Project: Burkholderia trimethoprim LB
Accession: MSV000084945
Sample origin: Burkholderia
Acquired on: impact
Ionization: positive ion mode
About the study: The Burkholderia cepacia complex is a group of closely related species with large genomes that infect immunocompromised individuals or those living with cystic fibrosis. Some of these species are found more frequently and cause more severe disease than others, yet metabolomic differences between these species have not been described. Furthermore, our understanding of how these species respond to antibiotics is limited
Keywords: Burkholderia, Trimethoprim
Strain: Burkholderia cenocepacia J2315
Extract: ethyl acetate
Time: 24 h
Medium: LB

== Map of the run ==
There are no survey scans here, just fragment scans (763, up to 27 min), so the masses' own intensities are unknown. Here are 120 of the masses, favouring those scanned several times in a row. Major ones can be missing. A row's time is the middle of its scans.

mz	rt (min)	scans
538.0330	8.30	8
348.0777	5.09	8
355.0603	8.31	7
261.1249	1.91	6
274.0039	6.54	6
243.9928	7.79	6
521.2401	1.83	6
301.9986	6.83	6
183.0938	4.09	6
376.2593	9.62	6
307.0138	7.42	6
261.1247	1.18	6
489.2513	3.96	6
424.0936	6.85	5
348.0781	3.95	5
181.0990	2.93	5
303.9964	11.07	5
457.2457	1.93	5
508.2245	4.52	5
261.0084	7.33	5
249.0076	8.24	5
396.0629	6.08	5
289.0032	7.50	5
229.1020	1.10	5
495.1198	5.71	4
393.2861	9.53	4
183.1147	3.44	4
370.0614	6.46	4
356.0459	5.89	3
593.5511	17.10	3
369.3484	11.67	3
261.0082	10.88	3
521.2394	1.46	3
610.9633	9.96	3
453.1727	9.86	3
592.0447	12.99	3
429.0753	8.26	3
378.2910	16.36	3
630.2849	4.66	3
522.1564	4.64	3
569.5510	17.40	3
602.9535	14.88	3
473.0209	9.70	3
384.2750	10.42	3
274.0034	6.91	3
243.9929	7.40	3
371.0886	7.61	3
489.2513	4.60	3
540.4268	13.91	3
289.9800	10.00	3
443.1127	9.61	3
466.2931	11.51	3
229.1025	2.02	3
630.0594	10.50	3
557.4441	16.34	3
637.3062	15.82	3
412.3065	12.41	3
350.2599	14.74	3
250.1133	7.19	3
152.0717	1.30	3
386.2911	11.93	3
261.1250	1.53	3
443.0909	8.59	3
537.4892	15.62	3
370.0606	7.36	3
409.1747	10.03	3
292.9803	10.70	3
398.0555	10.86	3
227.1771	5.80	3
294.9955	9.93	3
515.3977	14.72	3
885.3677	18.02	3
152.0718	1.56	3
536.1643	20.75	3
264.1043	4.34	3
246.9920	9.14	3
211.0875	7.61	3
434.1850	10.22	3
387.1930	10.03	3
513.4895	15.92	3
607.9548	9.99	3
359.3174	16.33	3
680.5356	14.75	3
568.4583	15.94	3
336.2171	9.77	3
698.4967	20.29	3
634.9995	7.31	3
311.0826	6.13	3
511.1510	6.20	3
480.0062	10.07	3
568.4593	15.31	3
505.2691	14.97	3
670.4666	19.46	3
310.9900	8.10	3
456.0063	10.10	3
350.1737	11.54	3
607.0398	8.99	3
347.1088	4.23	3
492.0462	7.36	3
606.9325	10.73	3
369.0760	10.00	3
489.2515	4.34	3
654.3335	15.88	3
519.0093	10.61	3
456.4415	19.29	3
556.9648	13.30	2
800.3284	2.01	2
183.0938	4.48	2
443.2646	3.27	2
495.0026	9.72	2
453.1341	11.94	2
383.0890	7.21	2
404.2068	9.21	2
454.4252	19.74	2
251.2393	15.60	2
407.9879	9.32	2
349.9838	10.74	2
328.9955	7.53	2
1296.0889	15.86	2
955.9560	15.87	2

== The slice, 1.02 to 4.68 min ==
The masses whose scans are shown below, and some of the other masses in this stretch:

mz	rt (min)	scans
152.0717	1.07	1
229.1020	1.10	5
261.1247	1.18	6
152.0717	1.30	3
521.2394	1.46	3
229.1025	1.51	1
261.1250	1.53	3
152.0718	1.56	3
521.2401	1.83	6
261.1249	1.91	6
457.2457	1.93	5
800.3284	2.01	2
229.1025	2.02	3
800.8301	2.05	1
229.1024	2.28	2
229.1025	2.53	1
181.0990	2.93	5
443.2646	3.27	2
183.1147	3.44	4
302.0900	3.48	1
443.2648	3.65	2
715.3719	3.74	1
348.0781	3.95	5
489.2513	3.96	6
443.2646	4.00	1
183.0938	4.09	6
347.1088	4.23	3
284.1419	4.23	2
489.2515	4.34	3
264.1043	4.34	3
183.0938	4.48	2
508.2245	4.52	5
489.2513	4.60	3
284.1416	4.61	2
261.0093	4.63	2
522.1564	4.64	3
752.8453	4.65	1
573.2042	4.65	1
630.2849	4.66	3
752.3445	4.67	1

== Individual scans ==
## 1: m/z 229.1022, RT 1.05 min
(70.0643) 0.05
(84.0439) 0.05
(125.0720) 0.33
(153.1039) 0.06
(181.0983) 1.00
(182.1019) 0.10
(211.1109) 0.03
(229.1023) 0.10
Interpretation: [M+H]+ of C10H16N2O2S; a weak lead is cyclo(methionylpropyl), CSCCC1NC(=O)C2CCCN2C1=O or something close to it. Confidence 0.60.
Peaks:
70.0643: C4H8N+
84.0439: C4H6NO+
125.0720: C6H9N2O+
153.1039: C8H13N2O+ (C2H4OS lost)
181.0983: C9H13N2O2+ (CH4S lost)
229.1023: C10H17N2O2S+ (precursor)

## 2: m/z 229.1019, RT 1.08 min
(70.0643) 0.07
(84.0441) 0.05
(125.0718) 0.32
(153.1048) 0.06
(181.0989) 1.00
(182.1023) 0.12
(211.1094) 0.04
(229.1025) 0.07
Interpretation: [M+H]+ of C10H16N2O2S; a weak lead is cyclo(methionylpropyl), CSCCC1NC(=O)C2CCCN2C1=O or something close to it. Confidence 0.60.
Peaks:
70.0643: C4H8N+
84.0441: C4H6NO+
125.0718: C6H9N2O+
153.1048: C8H13N2O+ (C2H4OS lost)
181.0989: C9H13N2O2+ (CH4S lost)
229.1025: C10H17N2O2S+ (precursor)

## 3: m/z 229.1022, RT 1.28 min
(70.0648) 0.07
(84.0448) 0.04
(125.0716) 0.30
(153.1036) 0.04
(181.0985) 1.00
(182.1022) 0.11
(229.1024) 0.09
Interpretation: [M+H]+ of C10H16N2O2S; a weak lead is cyclo(methionylpropyl), CSCCC1NC(=O)C2CCCN2C1=O or something close to it. Confidence 0.60.
Peaks:
70.0648: C4H8N+
84.0448: C4H6NO+
125.0716: C6H9N2O+
153.1036: C8H13N2O+ (C2H4OS lost)
181.0985: C9H13N2O2+ (CH4S lost)
229.1024: C10H17N2O2S+ (precursor)

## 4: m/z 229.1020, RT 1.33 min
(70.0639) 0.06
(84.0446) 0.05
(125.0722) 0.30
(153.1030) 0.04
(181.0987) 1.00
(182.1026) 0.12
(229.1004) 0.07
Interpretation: [M+H]+ of C10H16N2O2S; a weak lead is cyclo(methionylpropyl), CSCCC1NC(=O)C2CCCN2C1=O or something close to it. Confidence 0.60.
Peaks:
70.0639: C4H8N+
84.0446: C4H6NO+
125.0722: C6H9N2O+
153.1030: C8H13N2O+ (C2H4OS lost)
181.0987: C9H13N2O2+ (CH4S lost)
229.1004: C10H17N2O2S+ (precursor)

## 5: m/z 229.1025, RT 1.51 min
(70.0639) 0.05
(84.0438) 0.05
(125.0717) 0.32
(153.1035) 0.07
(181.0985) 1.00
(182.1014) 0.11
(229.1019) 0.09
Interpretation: [M+H]+ of C10H16N2O2S; a weak lead is cyclo(methionylpropyl), CSCCC1NC(=O)C2CCCN2C1=O or something close to it. Confidence 0.60.
Peaks:
70.0639: C4H8N+
84.0438: C4H6NO+
125.0717: C6H9N2O+
153.1035: C8H13N2O+ (C2H4OS lost)
181.0985: C9H13N2O2+ (CH4S lost)
229.1019: C10H17N2O2S+ (precursor)

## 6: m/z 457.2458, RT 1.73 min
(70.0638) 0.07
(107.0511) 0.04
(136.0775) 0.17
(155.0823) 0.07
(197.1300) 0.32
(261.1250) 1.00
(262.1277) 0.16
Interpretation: [M+H]+ of C24H32N4O5; a weak lead is Mabetailiamide, CC(C)C1NC(=O)C2CCCN2C(=O)C(Cc2ccc(O)cc2)NC(=O)C2CCCN2C1=O or something close to it. Confidence 0.60. Class: Carboxylic acids and derivatives.
Peaks:
70.0638: C4H8N+
107.0511: C7H7O+
136.0775: C8H10NO+
155.0823: C7H11N2O2+
197.1300: C10H17N2O2+
261.1250: C14H17N2O3+

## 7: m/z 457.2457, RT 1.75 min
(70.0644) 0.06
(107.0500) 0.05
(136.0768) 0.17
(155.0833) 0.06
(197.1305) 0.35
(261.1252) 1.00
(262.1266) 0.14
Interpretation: [M+H]+ of C24H32N4O5; a weak lead is Mabetailiamide, CC(C)C1NC(=O)C2CCCN2C(=O)C(Cc2ccc(O)cc2)NC(=O)C2CCCN2C1=O or something close to it. Confidence 0.60. Class: Carboxylic acids and derivatives.
Peaks:
70.0644: C4H8N+
107.0500: C7H7O+
136.0768: C8H10NO+
155.0833: C7H11N2O2+
197.1305: C10H17N2O2+
261.1252: C14H17N2O3+

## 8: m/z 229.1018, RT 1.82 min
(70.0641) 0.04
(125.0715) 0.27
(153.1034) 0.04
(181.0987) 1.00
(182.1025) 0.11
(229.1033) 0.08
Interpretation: [M+H]+ of C10H16N2O2S; a weak lead is cyclo(methionylpropyl), CSCCC1NC(=O)C2CCCN2C1=O or something close to it. Confidence 0.60.
Peaks:
125.0715: C6H9N2O+
153.1034: C8H13N2O+ (C2H4OS lost)
181.0987: C9H13N2O2+ (CH4S lost)
229.1033: C10H17N2O2S+ (precursor)

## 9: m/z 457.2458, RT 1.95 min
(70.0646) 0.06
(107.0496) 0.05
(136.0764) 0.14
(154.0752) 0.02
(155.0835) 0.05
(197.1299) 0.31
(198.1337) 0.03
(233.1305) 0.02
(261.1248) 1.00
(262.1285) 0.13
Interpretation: [M+H]+ of C24H32N4O5; a weak lead is Mabetailiamide, CC(C)C1NC(=O)C2CCCN2C(=O)C(Cc2ccc(O)cc2)NC(=O)C2CCCN2C1=O or something close to it. Confidence 0.60. Class: Carboxylic acids and derivatives.
Peaks:
70.0646: C4H8N+
107.0496: C7H7O+
136.0764: C8H10NO+
155.0835: C7H11N2O2+
197.1299: C10H17N2O2+
261.1248: C14H17N2O3+

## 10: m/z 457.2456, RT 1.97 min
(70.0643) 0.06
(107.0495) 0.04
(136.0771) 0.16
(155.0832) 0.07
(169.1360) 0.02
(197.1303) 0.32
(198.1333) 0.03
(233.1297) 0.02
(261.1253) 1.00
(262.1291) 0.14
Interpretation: [M+H]+ of C24H32N4O5; a weak lead is Mabetailiamide, CC(C)C1NC(=O)C2CCCN2C(=O)C(Cc2ccc(O)cc2)NC(=O)C2CCCN2C1=O or something close to it. Confidence 0.60. Class: Carboxylic acids and derivatives.
Peaks:
70.0643: C4H8N+
107.0495: C7H7O+
136.0771: C8H10NO+
155.0832: C7H11N2O2+
197.1303: C10H17N2O2+
261.1253: C14H17N2O3+

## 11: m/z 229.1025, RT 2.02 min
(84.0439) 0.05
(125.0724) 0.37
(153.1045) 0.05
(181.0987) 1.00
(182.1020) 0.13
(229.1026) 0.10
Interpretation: [M+H]+ of C10H16N2O2S; a weak lead is cyclo(methionylpropyl), CSCCC1NC(=O)C2CCCN2C1=O or something close to it. Confidence 0.60.
Peaks:
84.0439: C4H6NO+
125.0724: C6H9N2O+
153.1045: C8H13N2O+ (C2H4OS lost)
181.0987: C9H13N2O2+ (CH4S lost)
229.1026: C10H17N2O2S+ (precursor)

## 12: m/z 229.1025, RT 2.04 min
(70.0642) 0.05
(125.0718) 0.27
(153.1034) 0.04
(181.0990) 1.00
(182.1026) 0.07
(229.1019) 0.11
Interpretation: [M+H]+ of C10H16N2O2S; a weak lead is cyclo(methionylpropyl), CSCCC1NC(=O)C2CCCN2C1=O or something close to it. Confidence 0.60.
Peaks:
70.0642: C4H8N+
125.0718: C6H9N2O+
153.1034: C8H13N2O+ (C2H4OS lost)
181.0990: C9H13N2O2+ (CH4S lost)
229.1019: C10H17N2O2S+ (precursor)

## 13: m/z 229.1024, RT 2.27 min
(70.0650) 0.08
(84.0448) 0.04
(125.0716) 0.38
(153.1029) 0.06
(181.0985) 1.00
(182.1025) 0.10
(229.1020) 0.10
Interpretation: [M+H]+ of C10H16N2O2S; a weak lead is cyclo(methionylpropyl), CSCCC1NC(=O)C2CCCN2C1=O or something close to it. Confidence 0.60.
Peaks:
70.0650: C4H8N+
125.0716: C6H9N2O+
153.1029: C8H13N2O+ (C2H4OS lost)
181.0985: C9H13N2O2+ (CH4S lost)
229.1020: C10H17N2O2S+ (precursor)

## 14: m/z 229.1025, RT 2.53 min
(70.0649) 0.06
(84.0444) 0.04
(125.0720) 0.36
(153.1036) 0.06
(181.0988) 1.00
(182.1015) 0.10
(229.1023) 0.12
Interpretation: [M+H]+ of C10H16N2O2S; a weak lead is cyclo(methionylpropyl), CSCCC1NC(=O)C2CCCN2C1=O or something close to it. Confidence 0.60.
Peaks:
70.0649: C4H8N+
84.0444: C4H6NO+
125.0720: C6H9N2O+
153.1036: C8H13N2O+ (C2H4OS lost)
181.0988: C9H13N2O2+ (CH4S lost)
229.1023: C10H17N2O2S+ (precursor)

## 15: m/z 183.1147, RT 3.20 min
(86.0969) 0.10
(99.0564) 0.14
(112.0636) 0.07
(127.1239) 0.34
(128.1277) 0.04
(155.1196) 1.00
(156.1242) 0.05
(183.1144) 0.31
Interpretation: Ion C9H15N2O2+, likely [M+H]+ of C9H14N2O2; structure open. Confidence 0.77.
Peaks:
86.0969: C5H12N+ (C4H3NO2 lost)
99.0564: C4H7N2O+ (C5H8O lost)
127.1239: C7H15N2+ (C2O2 lost)
155.1196: C8H15N2O+ (CO lost)
183.1144: C9H15N2O2+ (precursor)
Candidates for C9H14N2O2 [M+H]+, with the chance of each:
Cyclo(dehydroala-Leu), C=C1NC(=O)C(CC(C)C)NC1=O 0.25
Brevibactin B, CC=C1NC(=O)C(C(C)C)NC1=O 0.04
not listed 0.71

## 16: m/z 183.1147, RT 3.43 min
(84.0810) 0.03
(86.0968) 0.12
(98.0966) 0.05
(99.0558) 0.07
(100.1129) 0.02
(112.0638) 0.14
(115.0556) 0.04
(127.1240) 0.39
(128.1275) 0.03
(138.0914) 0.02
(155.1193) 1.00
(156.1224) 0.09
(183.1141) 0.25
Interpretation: Ion C9H15N2O2+, likely [M+H]+ of C9H14N2O2; structure open. Confidence 0.78.
Peaks:
86.0968: C5H12N+ (C4H3NO2 lost)
98.0966: C6H12N+ (C3H3NO2 lost)
99.0558: C4H7N2O+ (C5H8O lost)
127.1240: C7H15N2+ (C2O2 lost)
155.1193: C8H15N2O+ (CO lost)
183.1141: C9H15N2O2+ (precursor)
Candidates for C9H14N2O2 [M+H]+, with the chance of each:
Cyclo(dehydroala-Leu), C=C1NC(=O)C(CC(C)C)NC1=O 0.25
Brevibactin B, CC=C1NC(=O)C(C(C)C)NC1=O 0.04
not listed 0.71

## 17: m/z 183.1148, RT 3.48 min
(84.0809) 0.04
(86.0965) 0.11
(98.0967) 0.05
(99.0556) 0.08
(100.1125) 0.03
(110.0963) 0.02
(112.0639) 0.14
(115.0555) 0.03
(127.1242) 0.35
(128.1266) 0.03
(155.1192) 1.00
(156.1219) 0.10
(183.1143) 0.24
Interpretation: Ion C9H15N2O2+, likely [M+H]+ of C9H14N2O2; structure open. Confidence 0.77.
Peaks:
84.0809: C5H10N+ (C4H5NO2 lost)
86.0965: C5H12N+ (C4H3NO2 lost)
98.0967: C6H12N+ (C3H3NO2 lost)
99.0556: C4H7N2O+ (C5H8O lost)
127.1242: C7H15N2+ (C2O2 lost)
155.1192: C8H15N2O+ (CO lost)
183.1143: C9H15N2O2+ (precursor)
Candidates for C9H14N2O2 [M+H]+, with the chance of each:
Cyclo(dehydroala-Leu), C=C1NC(=O)C(CC(C)C)NC1=O 0.25
Brevibactin B, CC=C1NC(=O)C(C(C)C)NC1=O 0.04
not listed 0.71

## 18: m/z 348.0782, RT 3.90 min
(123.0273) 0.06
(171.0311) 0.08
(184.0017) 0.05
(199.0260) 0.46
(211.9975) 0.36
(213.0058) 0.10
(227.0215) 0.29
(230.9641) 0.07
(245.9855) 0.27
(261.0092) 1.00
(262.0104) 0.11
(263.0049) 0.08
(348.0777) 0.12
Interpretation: Tentative composition C14H22NO3S3+. Confidence 0.87.
Peaks:
123.0273: C7H7S+
171.0311: C8H11S2+
199.0260: C9H11OS2+
213.0058: C9H9O2S2+
230.9641: C8H7O2S3+
261.0092: C10H13O2S3+ (C4H9NO lost)
263.0049: C13H11S3+
348.0777: C14H22NO3S3+ (precursor)

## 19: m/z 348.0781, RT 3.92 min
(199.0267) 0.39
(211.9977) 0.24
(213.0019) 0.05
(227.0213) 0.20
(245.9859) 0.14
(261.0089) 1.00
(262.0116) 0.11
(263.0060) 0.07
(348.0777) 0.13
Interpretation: Tentative composition C14H22NO3S3+. Confidence 0.87.
Peaks:
199.0267: C9H11OS2+
227.0213: C10H11O2S2+
261.0089: C10H13O2S3+ (C4H9NO lost)
263.0060: C13H11S3+
348.0777: C14H22NO3S3+ (precursor)

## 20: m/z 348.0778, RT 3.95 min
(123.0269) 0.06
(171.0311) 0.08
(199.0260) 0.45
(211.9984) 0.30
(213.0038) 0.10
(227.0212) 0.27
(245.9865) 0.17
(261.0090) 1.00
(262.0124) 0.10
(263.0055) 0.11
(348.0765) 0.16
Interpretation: Tentative composition C14H22NO3S3+. Confidence 0.87.
Peaks:
123.0269: C7H7S+
171.0311: C8H11S2+
199.0260: C9H11OS2+
227.0212: C10H11O2S2+
261.0090: C10H13O2S3+ (C4H9NO lost)
263.0055: C13H11S3+
348.0765: C14H22NO3S3+ (precursor)

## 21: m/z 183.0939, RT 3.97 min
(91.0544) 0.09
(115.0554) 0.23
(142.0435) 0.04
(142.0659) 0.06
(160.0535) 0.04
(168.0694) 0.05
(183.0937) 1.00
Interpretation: Likely Harman, Cc1nccc2c1[nH]c1ccccc12 (C12H10N2, [M+H]+). Confidence 0.87. Class: Harmala alkaloids.
Peaks:
91.0544: C7H7+ (C5H4N2 lost)
115.0554: C9H7+ (C3H4N2 lost)
142.0659: C10H8N+ (C2H3N lost)
183.0937: C12H11N2+ (precursor)
Candidates for C12H10N2 [M+H]+, with the chance of each:
Harman, Cc1nccc2c1[nH]c1ccccc12 0.87
not listed 0.13

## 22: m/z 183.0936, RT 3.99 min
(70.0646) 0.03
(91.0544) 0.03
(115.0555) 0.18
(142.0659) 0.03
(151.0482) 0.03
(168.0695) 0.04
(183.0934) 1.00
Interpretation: Likely Harman, Cc1nccc2c1[nH]c1ccccc12 (C12H10N2, [M+H]+). Confidence 0.88. Class: Harmala alkaloids.
Peaks:
91.0544: C7H7+ (C5H4N2 lost)
115.0555: C9H7+ (C3H4N2 lost)
142.0659: C10H8N+ (C2H3N lost)
183.0934: C12H11N2+ (precursor)
Candidates for C12H10N2 [M+H]+, with the chance of each:
Harman, Cc1nccc2c1[nH]c1ccccc12 0.88
not listed 0.12

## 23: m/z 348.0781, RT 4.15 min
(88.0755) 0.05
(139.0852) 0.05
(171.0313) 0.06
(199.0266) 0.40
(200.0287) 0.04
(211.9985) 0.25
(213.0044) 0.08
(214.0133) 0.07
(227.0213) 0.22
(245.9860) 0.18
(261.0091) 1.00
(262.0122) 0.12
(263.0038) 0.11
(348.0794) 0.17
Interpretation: Tentative composition C14H22NO3S3+. Confidence 0.87.
Peaks:
88.0755: C4H10NO+
171.0313: C8H11S2+
199.0266: C9H11OS2+
227.0213: C10H11O2S2+
261.0091: C10H13O2S3+ (C4H9NO lost)
263.0038: C13H11S3+
348.0794: C14H22NO3S3+ (precursor)

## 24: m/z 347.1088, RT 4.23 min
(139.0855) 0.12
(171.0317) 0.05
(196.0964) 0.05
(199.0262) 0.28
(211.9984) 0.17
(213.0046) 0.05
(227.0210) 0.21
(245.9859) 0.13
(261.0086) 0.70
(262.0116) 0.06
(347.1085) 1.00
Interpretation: Ranked ion formulas (unconfirmed): C17H19N2O4S+ 0.30. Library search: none.

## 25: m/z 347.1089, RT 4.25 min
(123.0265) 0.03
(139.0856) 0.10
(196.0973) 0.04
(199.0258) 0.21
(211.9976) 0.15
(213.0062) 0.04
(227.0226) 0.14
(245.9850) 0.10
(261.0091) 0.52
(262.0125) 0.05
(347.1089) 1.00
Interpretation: Ranked ion formulas (unconfirmed): C17H19N2O4S+ 0.40. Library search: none.

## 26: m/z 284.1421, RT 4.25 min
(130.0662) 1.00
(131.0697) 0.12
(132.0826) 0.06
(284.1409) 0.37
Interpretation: Likely cyclo(L-Trp-L-Pro), O=C1NC(Cc2c[nH]c3ccccc23)C(=O)N2CCCC12 or a close isomer (C16H17N3O2, [M+H]+). Confidence 0.79.
Peaks:
130.0662: C9H8N+
132.0826: C9H10N+
284.1409: C16H18N3O2+ (precursor)

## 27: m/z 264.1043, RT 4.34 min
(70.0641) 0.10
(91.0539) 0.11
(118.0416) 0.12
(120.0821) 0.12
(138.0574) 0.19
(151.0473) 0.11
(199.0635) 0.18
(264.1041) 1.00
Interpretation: Tentative composition C17H14NO2+. A better scan would help confirm this. Confidence 0.66.
Peaks:
91.0539: C7H7+
138.0574: C7H8NO2+
264.1041: C17H14NO2+ (precursor)

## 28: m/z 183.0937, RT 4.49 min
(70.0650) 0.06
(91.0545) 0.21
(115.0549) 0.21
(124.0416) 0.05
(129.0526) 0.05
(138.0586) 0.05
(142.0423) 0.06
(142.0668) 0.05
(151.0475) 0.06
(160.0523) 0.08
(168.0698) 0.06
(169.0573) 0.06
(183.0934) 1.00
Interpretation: Likely Harman, Cc1nccc2c1[nH]c1ccccc12 (C12H10N2, [M+H]+). Confidence 0.89. Class: Harmala alkaloids.
Peaks:
91.0545: C7H7+ (C5H4N2 lost)
115.0549: C9H7+ (C3H4N2 lost)
142.0668: C10H8N+ (C2H3N lost)
183.0934: C12H11N2+ (precursor)
Candidates for C12H10N2 [M+H]+, with the chance of each:
Harman, Cc1nccc2c1[nH]c1ccccc12 0.89
not listed 0.11

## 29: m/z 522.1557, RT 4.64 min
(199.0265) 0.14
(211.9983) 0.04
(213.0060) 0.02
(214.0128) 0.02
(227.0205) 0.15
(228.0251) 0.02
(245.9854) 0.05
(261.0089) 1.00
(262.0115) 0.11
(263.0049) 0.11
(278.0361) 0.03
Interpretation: Ranked ion formulas (unconfirmed): C23H28N3O9S+ 0.15. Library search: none.

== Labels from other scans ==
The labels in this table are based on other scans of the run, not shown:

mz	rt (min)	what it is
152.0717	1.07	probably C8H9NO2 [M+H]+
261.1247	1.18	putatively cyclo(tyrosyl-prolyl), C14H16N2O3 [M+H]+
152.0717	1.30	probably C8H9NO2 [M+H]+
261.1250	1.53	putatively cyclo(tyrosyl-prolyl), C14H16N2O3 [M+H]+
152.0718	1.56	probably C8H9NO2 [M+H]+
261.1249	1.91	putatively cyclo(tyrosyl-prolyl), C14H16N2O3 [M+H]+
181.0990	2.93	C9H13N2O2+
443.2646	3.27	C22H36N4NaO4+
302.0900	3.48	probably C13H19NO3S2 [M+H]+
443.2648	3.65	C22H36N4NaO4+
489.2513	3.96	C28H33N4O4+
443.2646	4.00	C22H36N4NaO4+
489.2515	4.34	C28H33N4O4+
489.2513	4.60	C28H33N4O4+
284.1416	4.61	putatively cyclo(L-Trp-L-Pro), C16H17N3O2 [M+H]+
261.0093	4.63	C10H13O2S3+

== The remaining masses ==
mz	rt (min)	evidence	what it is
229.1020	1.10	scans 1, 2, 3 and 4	tentatively cyclo(methionylpropyl) or an isomer, C10H16N2O2S [M+H]+
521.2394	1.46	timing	probably [2M+H]+ of the molecule that gives 261.1250 (putatively cyclo(tyrosyl-prolyl))
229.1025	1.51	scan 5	tentatively cyclo(methionylpropyl) or an isomer, C10H16N2O2S [M+H]+
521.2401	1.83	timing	probably [2M+H]+ of the molecule that gives 261.1249 (putatively cyclo(tyrosyl-prolyl))
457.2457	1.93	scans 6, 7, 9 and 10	tentatively Mabetailiamide or an isomer, C24H32N4O5 [M+H]+
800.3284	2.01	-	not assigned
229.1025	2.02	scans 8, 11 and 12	tentatively cyclo(methionylpropyl) or an isomer, C10H16N2O2S [M+H]+
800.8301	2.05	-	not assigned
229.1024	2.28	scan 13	tentatively cyclo(methionylpropyl) or an isomer, C10H16N2O2S [M+H]+
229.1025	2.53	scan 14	tentatively cyclo(methionylpropyl) or an isomer, C10H16N2O2S [M+H]+
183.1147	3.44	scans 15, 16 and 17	probably C9H14N2O2 [M+H]+
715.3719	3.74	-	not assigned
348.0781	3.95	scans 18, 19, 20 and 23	tentatively C14H22NO3S3+
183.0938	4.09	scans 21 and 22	likely Harman, C12H10N2 [M+H]+
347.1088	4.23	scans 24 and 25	not assigned
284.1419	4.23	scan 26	likely cyclo(L-Trp-L-Pro) or an isomer, C16H17N3O2 [M+H]+
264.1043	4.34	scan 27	tentatively C17H14NO2+
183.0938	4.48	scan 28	likely Harman, C12H10N2 [M+H]+
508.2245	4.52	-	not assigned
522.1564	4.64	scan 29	not assigned
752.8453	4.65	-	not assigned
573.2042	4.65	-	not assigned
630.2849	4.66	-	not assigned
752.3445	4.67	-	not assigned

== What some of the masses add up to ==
- At 1.53 min, 2 masses probably come from one molecule, putatively cyclo(tyrosyl-prolyl) (C14H16N2O3): 261.1250 [M+H]+ and 521.2394 [2M+H]+.
- At 1.91 min, 2 masses probably come from one molecule, putatively cyclo(tyrosyl-prolyl) (C14H16N2O3): 261.1249 [M+H]+ and 521.2401 [2M+H]+.